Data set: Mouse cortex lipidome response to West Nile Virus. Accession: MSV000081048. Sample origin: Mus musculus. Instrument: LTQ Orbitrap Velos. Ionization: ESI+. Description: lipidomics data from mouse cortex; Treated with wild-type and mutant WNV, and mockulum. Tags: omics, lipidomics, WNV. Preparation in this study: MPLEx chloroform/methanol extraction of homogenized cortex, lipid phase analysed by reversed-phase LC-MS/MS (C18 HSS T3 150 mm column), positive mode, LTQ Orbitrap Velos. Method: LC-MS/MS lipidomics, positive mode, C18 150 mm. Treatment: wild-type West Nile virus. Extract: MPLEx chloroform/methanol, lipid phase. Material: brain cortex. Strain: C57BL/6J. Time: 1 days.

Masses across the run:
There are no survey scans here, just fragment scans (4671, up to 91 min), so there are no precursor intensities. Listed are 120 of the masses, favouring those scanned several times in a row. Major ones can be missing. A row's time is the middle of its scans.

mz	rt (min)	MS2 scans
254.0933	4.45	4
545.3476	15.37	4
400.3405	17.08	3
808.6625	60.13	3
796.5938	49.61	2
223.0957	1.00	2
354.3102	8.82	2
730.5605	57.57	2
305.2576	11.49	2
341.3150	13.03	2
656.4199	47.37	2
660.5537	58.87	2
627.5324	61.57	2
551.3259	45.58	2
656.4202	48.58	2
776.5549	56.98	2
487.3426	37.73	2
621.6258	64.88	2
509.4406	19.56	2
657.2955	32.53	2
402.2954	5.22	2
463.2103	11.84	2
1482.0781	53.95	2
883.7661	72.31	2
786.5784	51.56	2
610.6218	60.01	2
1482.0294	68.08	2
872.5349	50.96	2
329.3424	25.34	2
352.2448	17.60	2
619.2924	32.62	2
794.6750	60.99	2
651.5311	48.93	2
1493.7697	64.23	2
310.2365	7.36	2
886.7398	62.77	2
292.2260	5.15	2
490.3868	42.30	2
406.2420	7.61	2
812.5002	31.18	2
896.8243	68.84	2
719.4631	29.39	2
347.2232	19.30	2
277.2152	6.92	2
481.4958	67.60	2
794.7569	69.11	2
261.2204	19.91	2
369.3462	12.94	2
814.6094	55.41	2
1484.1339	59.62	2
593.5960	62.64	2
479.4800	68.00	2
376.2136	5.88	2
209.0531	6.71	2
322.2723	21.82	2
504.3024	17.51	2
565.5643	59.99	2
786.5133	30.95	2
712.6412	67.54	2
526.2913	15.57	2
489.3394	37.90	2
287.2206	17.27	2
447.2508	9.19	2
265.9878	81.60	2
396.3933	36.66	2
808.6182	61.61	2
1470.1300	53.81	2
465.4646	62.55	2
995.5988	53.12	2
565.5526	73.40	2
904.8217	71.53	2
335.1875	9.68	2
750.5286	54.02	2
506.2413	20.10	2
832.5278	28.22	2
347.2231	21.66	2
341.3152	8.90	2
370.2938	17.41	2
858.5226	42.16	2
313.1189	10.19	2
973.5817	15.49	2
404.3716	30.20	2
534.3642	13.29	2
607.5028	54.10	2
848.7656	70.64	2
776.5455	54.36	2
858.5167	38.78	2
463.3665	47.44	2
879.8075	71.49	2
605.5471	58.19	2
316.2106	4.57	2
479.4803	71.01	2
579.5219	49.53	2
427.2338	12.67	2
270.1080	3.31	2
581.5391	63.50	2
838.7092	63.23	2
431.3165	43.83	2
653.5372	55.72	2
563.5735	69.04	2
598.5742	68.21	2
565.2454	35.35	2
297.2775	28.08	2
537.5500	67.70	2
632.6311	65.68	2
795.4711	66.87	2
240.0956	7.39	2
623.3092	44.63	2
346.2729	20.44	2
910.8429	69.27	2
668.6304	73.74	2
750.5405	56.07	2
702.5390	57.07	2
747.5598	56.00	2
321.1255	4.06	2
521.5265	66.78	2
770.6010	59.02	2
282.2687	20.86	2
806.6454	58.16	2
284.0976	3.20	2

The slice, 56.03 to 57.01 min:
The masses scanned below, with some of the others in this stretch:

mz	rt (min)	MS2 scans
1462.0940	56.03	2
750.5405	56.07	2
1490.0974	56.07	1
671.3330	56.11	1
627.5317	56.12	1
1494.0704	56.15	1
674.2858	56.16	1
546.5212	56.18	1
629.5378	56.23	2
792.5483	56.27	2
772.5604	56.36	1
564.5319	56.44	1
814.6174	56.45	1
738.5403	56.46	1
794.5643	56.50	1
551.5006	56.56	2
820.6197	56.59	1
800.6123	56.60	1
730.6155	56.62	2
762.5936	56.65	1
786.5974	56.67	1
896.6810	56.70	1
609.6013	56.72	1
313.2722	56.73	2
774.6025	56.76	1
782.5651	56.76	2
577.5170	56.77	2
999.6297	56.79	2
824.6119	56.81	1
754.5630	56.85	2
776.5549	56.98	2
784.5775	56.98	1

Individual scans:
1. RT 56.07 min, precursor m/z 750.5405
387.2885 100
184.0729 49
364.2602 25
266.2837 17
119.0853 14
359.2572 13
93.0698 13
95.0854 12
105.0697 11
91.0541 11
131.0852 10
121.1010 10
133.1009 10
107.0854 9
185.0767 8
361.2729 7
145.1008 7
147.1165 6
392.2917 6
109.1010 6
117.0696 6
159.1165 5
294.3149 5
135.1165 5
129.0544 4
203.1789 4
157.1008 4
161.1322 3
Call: Ion formula C43H77NO7P+; adduct and structure open. Estimated probability 1.00. Class: Glycerophospholipids.
Annotated peaks:
- 91.0541 = C7H7+
- 93.0698 = C7H9+
- 95.0854 = C7H11+
- 105.0697 = C8H9+
- 107.0854 = C8H11+
- 109.1010 = C8H13+
- 117.0696 = C9H9+
- 119.0853 = C9H11+
- 121.1010 = C9H13+
- 129.0544 = C6H9O3+
- 131.0852 = C10H11+
- 133.1009 = C10H13+
- 135.1165 = C10H15+
- 145.1008 = C11H13+
- 147.1165 = C11H15+
- 159.1165 = C12H15+
- 184.0729 = C5H15NO4P+
- 266.2837 = C18H36N+
- 294.3149 = C20H40N+
- 359.2572 = C23H35O3+
- 361.2729 = C23H37O3+
- 364.2602 = C18H39NO4P+
- 387.2885 = C25H39O3+
- 392.2917 = C20H43NO4P+

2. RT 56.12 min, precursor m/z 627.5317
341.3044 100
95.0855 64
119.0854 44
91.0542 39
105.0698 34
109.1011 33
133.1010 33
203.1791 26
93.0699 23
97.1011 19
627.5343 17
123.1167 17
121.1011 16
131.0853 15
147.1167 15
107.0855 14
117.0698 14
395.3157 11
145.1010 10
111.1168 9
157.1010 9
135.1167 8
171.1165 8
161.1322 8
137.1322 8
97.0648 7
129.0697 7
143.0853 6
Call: Ion C41H71O4+, likely [M+H-H2O]+ of C41H72O5; structure open. Estimated probability 0.95. Class: Glycerolipids.
Annotated peaks:
- 91.0542 = C7H7+
- 93.0699 = C7H9+
- 95.0855 = C7H11+
- 97.0648 = C6H9O+
- 97.1011 = C7H13+
- 105.0698 = C8H9+
- 107.0855 = C8H11+
- 109.1011 = C8H13+
- 111.1168 = C8H15+
- 117.0698 = C9H9+
- 119.0854 = C9H11+
- 121.1011 = C9H13+
- 123.1167 = C9H15+
- 129.0697 = C10H9+
- 131.0853 = C10H11+
- 133.1010 = C10H13+
- 135.1167 = C10H15+
- 137.1322 = C10H17+
- 143.0853 = C11H11+
- 145.1010 = C11H13+
- 147.1167 = C11H15+
- 157.1010 = C12H13+
- 161.1322 = C12H17+
- 171.1165 = C13H15+
- 203.1791 = C15H23+
- 341.3044 = C21H41O3+
- 395.3157 = C24H43O4+
- 627.5343 = C41H71O4+ precursor

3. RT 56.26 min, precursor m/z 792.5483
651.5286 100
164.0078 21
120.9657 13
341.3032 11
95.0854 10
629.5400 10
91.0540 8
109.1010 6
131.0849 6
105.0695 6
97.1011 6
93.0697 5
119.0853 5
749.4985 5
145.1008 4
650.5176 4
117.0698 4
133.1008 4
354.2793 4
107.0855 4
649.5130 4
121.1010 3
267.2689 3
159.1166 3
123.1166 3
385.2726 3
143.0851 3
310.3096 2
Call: Lipid: PE 40:6 (C45H78NO8P, [M+H]+).
Annotated peaks:
- 91.0540 = C7H7+
- 93.0697 = C7H9+
- 95.0854 = C7H11+
- 97.1011 = C7H13+
- 105.0695 = C8H9+
- 109.1010 = C8H13+
- 117.0698 = C9H9+
- 119.0853 = C9H11+
- 131.0849 = C10H11+
- 145.1008 = C11H13+
- 341.3032 = C21H41O3+

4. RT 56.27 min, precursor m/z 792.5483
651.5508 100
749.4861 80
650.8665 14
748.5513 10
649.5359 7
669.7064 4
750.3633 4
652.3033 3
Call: Ion formula C45H79NO8P+; adduct and structure open. A better scan would help confirm this.

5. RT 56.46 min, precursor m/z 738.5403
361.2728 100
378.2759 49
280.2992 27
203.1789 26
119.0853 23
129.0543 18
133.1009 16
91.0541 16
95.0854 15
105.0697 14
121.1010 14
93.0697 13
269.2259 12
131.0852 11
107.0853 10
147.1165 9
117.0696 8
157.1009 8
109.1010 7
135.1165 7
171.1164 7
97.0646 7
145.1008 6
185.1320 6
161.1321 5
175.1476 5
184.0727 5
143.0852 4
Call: Ion formula C42H77NO7P+; adduct and structure open. Estimated probability 1.00. Class: Glycerophospholipids.
Annotated peaks:
- 91.0541 = C7H7+
- 93.0697 = C7H9+
- 95.0854 = C7H11+
- 97.0646 = C6H9O+
- 105.0697 = C8H9+
- 107.0853 = C8H11+
- 109.1010 = C8H13+
- 117.0696 = C9H9+
- 119.0853 = C9H11+
- 121.1010 = C9H13+
- 129.0543 = C6H9O3+
- 131.0852 = C10H11+
- 133.1009 = C10H13+
- 135.1165 = C10H15+
- 143.0852 = C11H11+
- 145.1008 = C11H13+
- 147.1165 = C11H15+
- 157.1009 = C12H13+
- 161.1321 = C12H17+
- 171.1164 = C13H15+
- 175.1476 = C13H19+
- 184.0727 = C5H15NO4P+
- 185.1320 = C14H17+
- 203.1789 = C15H23+
- 269.2259 = C20H29+
- 280.2992 = C19H38N+
- 361.2728 = C23H37O3+
- 378.2759 = C19H41NO4P+

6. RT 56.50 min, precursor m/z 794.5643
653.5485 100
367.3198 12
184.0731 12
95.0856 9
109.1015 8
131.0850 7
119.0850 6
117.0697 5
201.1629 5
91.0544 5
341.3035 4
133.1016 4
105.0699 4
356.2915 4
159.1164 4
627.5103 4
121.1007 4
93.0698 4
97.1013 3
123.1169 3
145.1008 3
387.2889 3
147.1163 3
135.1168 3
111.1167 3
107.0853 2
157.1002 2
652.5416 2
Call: Ion formula C45H81NO8P+; adduct and structure open. Estimated probability 1.00. Class: Glycerophospholipids.
Annotated peaks:
- 91.0544 = C7H7+
- 95.0856 = C7H11+
- 105.0699 = C8H9+
- 109.1015 = C8H13+
- 117.0697 = C9H9+
- 119.0850 = C9H11+
- 131.0850 = C10H11+
- 133.1016 = C10H13+
- 184.0731 = C5H15NO4P+
- 201.1629 = C15H21+
- 341.3035 = C21H41O3+
- 367.3198 = C23H43O3+
- 653.5485 = C43H73O4+

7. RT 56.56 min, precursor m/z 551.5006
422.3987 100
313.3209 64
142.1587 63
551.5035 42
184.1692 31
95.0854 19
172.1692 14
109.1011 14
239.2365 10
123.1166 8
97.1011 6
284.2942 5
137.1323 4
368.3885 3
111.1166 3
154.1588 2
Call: Tentative composition C35H67O4+. A better scan would help confirm this. Some main peaks are unassigned, so the spectrum may be mixed.

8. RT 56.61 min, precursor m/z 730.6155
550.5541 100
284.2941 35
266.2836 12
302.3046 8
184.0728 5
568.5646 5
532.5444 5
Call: Likely the lipid HexCer 36:0;O2 (C42H83NO8, [M+H]+). Estimated probability 0.79.
Annotated peaks:
- 266.2836 = C18H36N+
- 284.2941 = C18H38NO+
- 302.3046 = C18H40NO2+
- 532.5444 = C36H70NO+
- 550.5541 = C36H72NO2+
- 568.5646 = C36H74NO3+

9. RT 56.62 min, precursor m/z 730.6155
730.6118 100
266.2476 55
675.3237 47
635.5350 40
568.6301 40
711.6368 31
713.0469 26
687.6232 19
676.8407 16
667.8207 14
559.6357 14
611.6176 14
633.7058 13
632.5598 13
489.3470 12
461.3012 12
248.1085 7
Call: Ion formula C42H84NO8+; adduct and structure open. A better scan would help confirm this.

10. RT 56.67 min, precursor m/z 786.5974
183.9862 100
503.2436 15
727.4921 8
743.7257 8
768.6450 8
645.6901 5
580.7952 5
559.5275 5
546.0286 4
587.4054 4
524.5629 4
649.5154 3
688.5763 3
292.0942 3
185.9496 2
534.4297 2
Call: Tentative composition C44H85NO8P+.

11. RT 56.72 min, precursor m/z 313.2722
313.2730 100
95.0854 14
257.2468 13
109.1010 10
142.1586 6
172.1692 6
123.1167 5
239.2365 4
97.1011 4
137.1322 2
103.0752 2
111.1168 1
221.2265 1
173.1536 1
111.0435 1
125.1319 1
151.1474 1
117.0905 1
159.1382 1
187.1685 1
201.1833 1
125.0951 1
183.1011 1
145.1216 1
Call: Likely the lipid MG 16:0 (C19H38O4, [M+H-H2O]+). Estimated probability 0.72.
Annotated peaks:
- 95.0854 = C7H11+
- 97.1011 = C7H13+
- 103.0752 = C5H11O2+
- 109.1010 = C8H13+
- 111.0435 = C6H7O2+
- 111.1168 = C8H15+
- 117.0905 = C6H13O2+
- 123.1167 = C9H15+
- 125.1319 = C9H17+
- 137.1322 = C10H17+
- 151.1474 = C11H19+
- 159.1382 = C9H19O2+
- 173.1536 = C10H21O2+
- 187.1685 = C11H23O2+
- 221.2265 = C16H29+ (C3H8O3 lost)
- 239.2365 = C16H31O+ (C3H6O2 lost)
- 257.2468 = C16H33O2+ (C3H4O lost)
- 313.2730 = C19H37O3+ precursor

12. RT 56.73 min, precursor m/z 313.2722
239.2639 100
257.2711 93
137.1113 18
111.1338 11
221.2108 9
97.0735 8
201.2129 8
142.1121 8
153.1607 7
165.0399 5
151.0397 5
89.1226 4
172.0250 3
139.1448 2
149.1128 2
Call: Ion formula C19H37O3+; adduct and structure open. A better scan would help confirm this.

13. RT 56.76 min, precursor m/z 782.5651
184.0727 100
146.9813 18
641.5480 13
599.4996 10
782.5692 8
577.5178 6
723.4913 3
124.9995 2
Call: Ion formula C42H82NNaO8P+; adduct and structure open. Estimated probability 0.97. Class: Glycerophospholipids.
Annotated peaks:
- 146.9813 = C2H5NaO4P+
- 641.5480 = C40H74NaO4+
- 782.5692 = C42H82NNaO8P+ precursor

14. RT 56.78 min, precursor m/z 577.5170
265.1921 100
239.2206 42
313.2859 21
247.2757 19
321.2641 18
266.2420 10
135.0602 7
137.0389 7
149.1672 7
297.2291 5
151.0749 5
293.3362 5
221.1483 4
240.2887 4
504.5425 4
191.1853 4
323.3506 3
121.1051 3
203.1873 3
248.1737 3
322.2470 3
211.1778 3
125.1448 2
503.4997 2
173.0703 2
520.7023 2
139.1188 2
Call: Ion formula C37H69O4+; adduct and structure open. A better scan would help confirm this.

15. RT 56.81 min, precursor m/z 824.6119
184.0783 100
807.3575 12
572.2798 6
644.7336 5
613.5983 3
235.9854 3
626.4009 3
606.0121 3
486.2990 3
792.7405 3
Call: Ion formula C47H87NO8P+; adduct and structure open. Some main peaks are unassigned, so the spectrum may be mixed.

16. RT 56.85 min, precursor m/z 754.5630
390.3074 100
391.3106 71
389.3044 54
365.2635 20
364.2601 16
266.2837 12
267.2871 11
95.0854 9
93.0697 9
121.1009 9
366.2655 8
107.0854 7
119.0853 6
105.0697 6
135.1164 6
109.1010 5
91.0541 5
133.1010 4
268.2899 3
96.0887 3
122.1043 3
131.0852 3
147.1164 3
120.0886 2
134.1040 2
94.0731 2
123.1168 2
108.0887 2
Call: Small ions: 135.1164 C10H15+, 121.1009 C9H13+, 119.0853 C9H11+, 109.1010 C8H13+, 107.0854 C8H11+, 105.0697 C8H9+, 95.0854 C7H11+, 93.0697 C7H9+.

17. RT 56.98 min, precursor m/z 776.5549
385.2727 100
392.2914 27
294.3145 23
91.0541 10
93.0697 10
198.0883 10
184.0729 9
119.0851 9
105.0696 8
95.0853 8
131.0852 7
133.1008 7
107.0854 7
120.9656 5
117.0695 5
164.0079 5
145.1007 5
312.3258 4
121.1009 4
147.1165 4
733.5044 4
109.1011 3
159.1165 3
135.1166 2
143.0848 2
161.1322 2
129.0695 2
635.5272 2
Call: Ion formula C45H79NO7P+; adduct and structure open. Estimated probability 1.00. Class: Glycerophospholipids.
Annotated peaks:
- 91.0541 = C7H7+
- 93.0697 = C7H9+
- 95.0853 = C7H11+
- 105.0696 = C8H9+
- 107.0854 = C8H11+
- 117.0695 = C9H9+
- 119.0851 = C9H11+
- 121.1009 = C9H13+
- 131.0852 = C10H11+
- 133.1008 = C10H13+
- 145.1007 = C11H13+
- 147.1165 = C11H15+
- 184.0729 = C5H15NO4P+
- 198.0883 = C6H17NO4P+
- 294.3145 = C20H40N+
- 312.3258 = C20H42NO+
- 385.2727 = C25H37O3+
- 392.2914 = C20H43NO4P+

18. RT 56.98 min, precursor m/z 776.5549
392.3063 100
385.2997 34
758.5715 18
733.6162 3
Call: A weak lead: PE 40:5, C45H80NO8P, [M+H-H2O]+. Estimated probability 0.70.

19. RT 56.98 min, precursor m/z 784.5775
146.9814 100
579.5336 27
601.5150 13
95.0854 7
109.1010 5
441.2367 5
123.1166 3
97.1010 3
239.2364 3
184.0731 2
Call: Tentative composition C42H84NNaO8P+. Estimated probability 0.63. Class: Glycerophospholipids.
Annotated peaks:
- 95.0854 = C7H11+
- 109.1010 = C8H13+
- 146.9814 = C2H5NaO4P+
- 441.2367 = C21H39NaO6P+

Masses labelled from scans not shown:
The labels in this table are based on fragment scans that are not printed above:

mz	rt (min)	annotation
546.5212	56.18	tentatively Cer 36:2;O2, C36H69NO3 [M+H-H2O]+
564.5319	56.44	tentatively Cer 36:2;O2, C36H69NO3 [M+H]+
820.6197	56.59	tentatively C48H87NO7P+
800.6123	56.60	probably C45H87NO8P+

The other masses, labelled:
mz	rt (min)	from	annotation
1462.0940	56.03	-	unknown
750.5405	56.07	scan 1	C43H77NO7P+
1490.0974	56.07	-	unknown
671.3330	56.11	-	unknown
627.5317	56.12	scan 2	probably C41H72O5 [M+H-H2O]+
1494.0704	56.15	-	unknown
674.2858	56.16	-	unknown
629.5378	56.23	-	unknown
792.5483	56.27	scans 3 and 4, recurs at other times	PE 40:6, C45H78NO8P [M+H]+ (perhaps background, or a peak's tail)
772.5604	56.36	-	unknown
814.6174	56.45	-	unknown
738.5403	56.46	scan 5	C42H77NO7P+
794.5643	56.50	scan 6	C45H81NO8P+
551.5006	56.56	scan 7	tentatively C35H67O4+ (the spectrum may be mixed)
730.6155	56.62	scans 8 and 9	likely HexCer 36:0;O2, C42H83NO8 [M+H]+
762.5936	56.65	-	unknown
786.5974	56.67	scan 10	tentatively C44H85NO8P+
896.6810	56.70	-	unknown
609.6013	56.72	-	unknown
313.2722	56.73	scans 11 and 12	likely MG 16:0, C19H38O4 [M+H-H2O]+
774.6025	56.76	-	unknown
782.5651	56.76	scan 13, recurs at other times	C42H82NNaO8P+ (perhaps background, or a peak's tail)
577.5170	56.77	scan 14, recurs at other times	probably C37H69O4+ (perhaps background, or a peak's tail)
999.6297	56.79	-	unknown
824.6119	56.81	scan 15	probably C47H87NO8P+ (the spectrum may be mixed)
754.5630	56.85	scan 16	unknown
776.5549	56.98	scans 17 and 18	tentatively PE 40:5, C45H80NO8P [M+H-H2O]+
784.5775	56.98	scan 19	tentatively C42H84NNaO8P+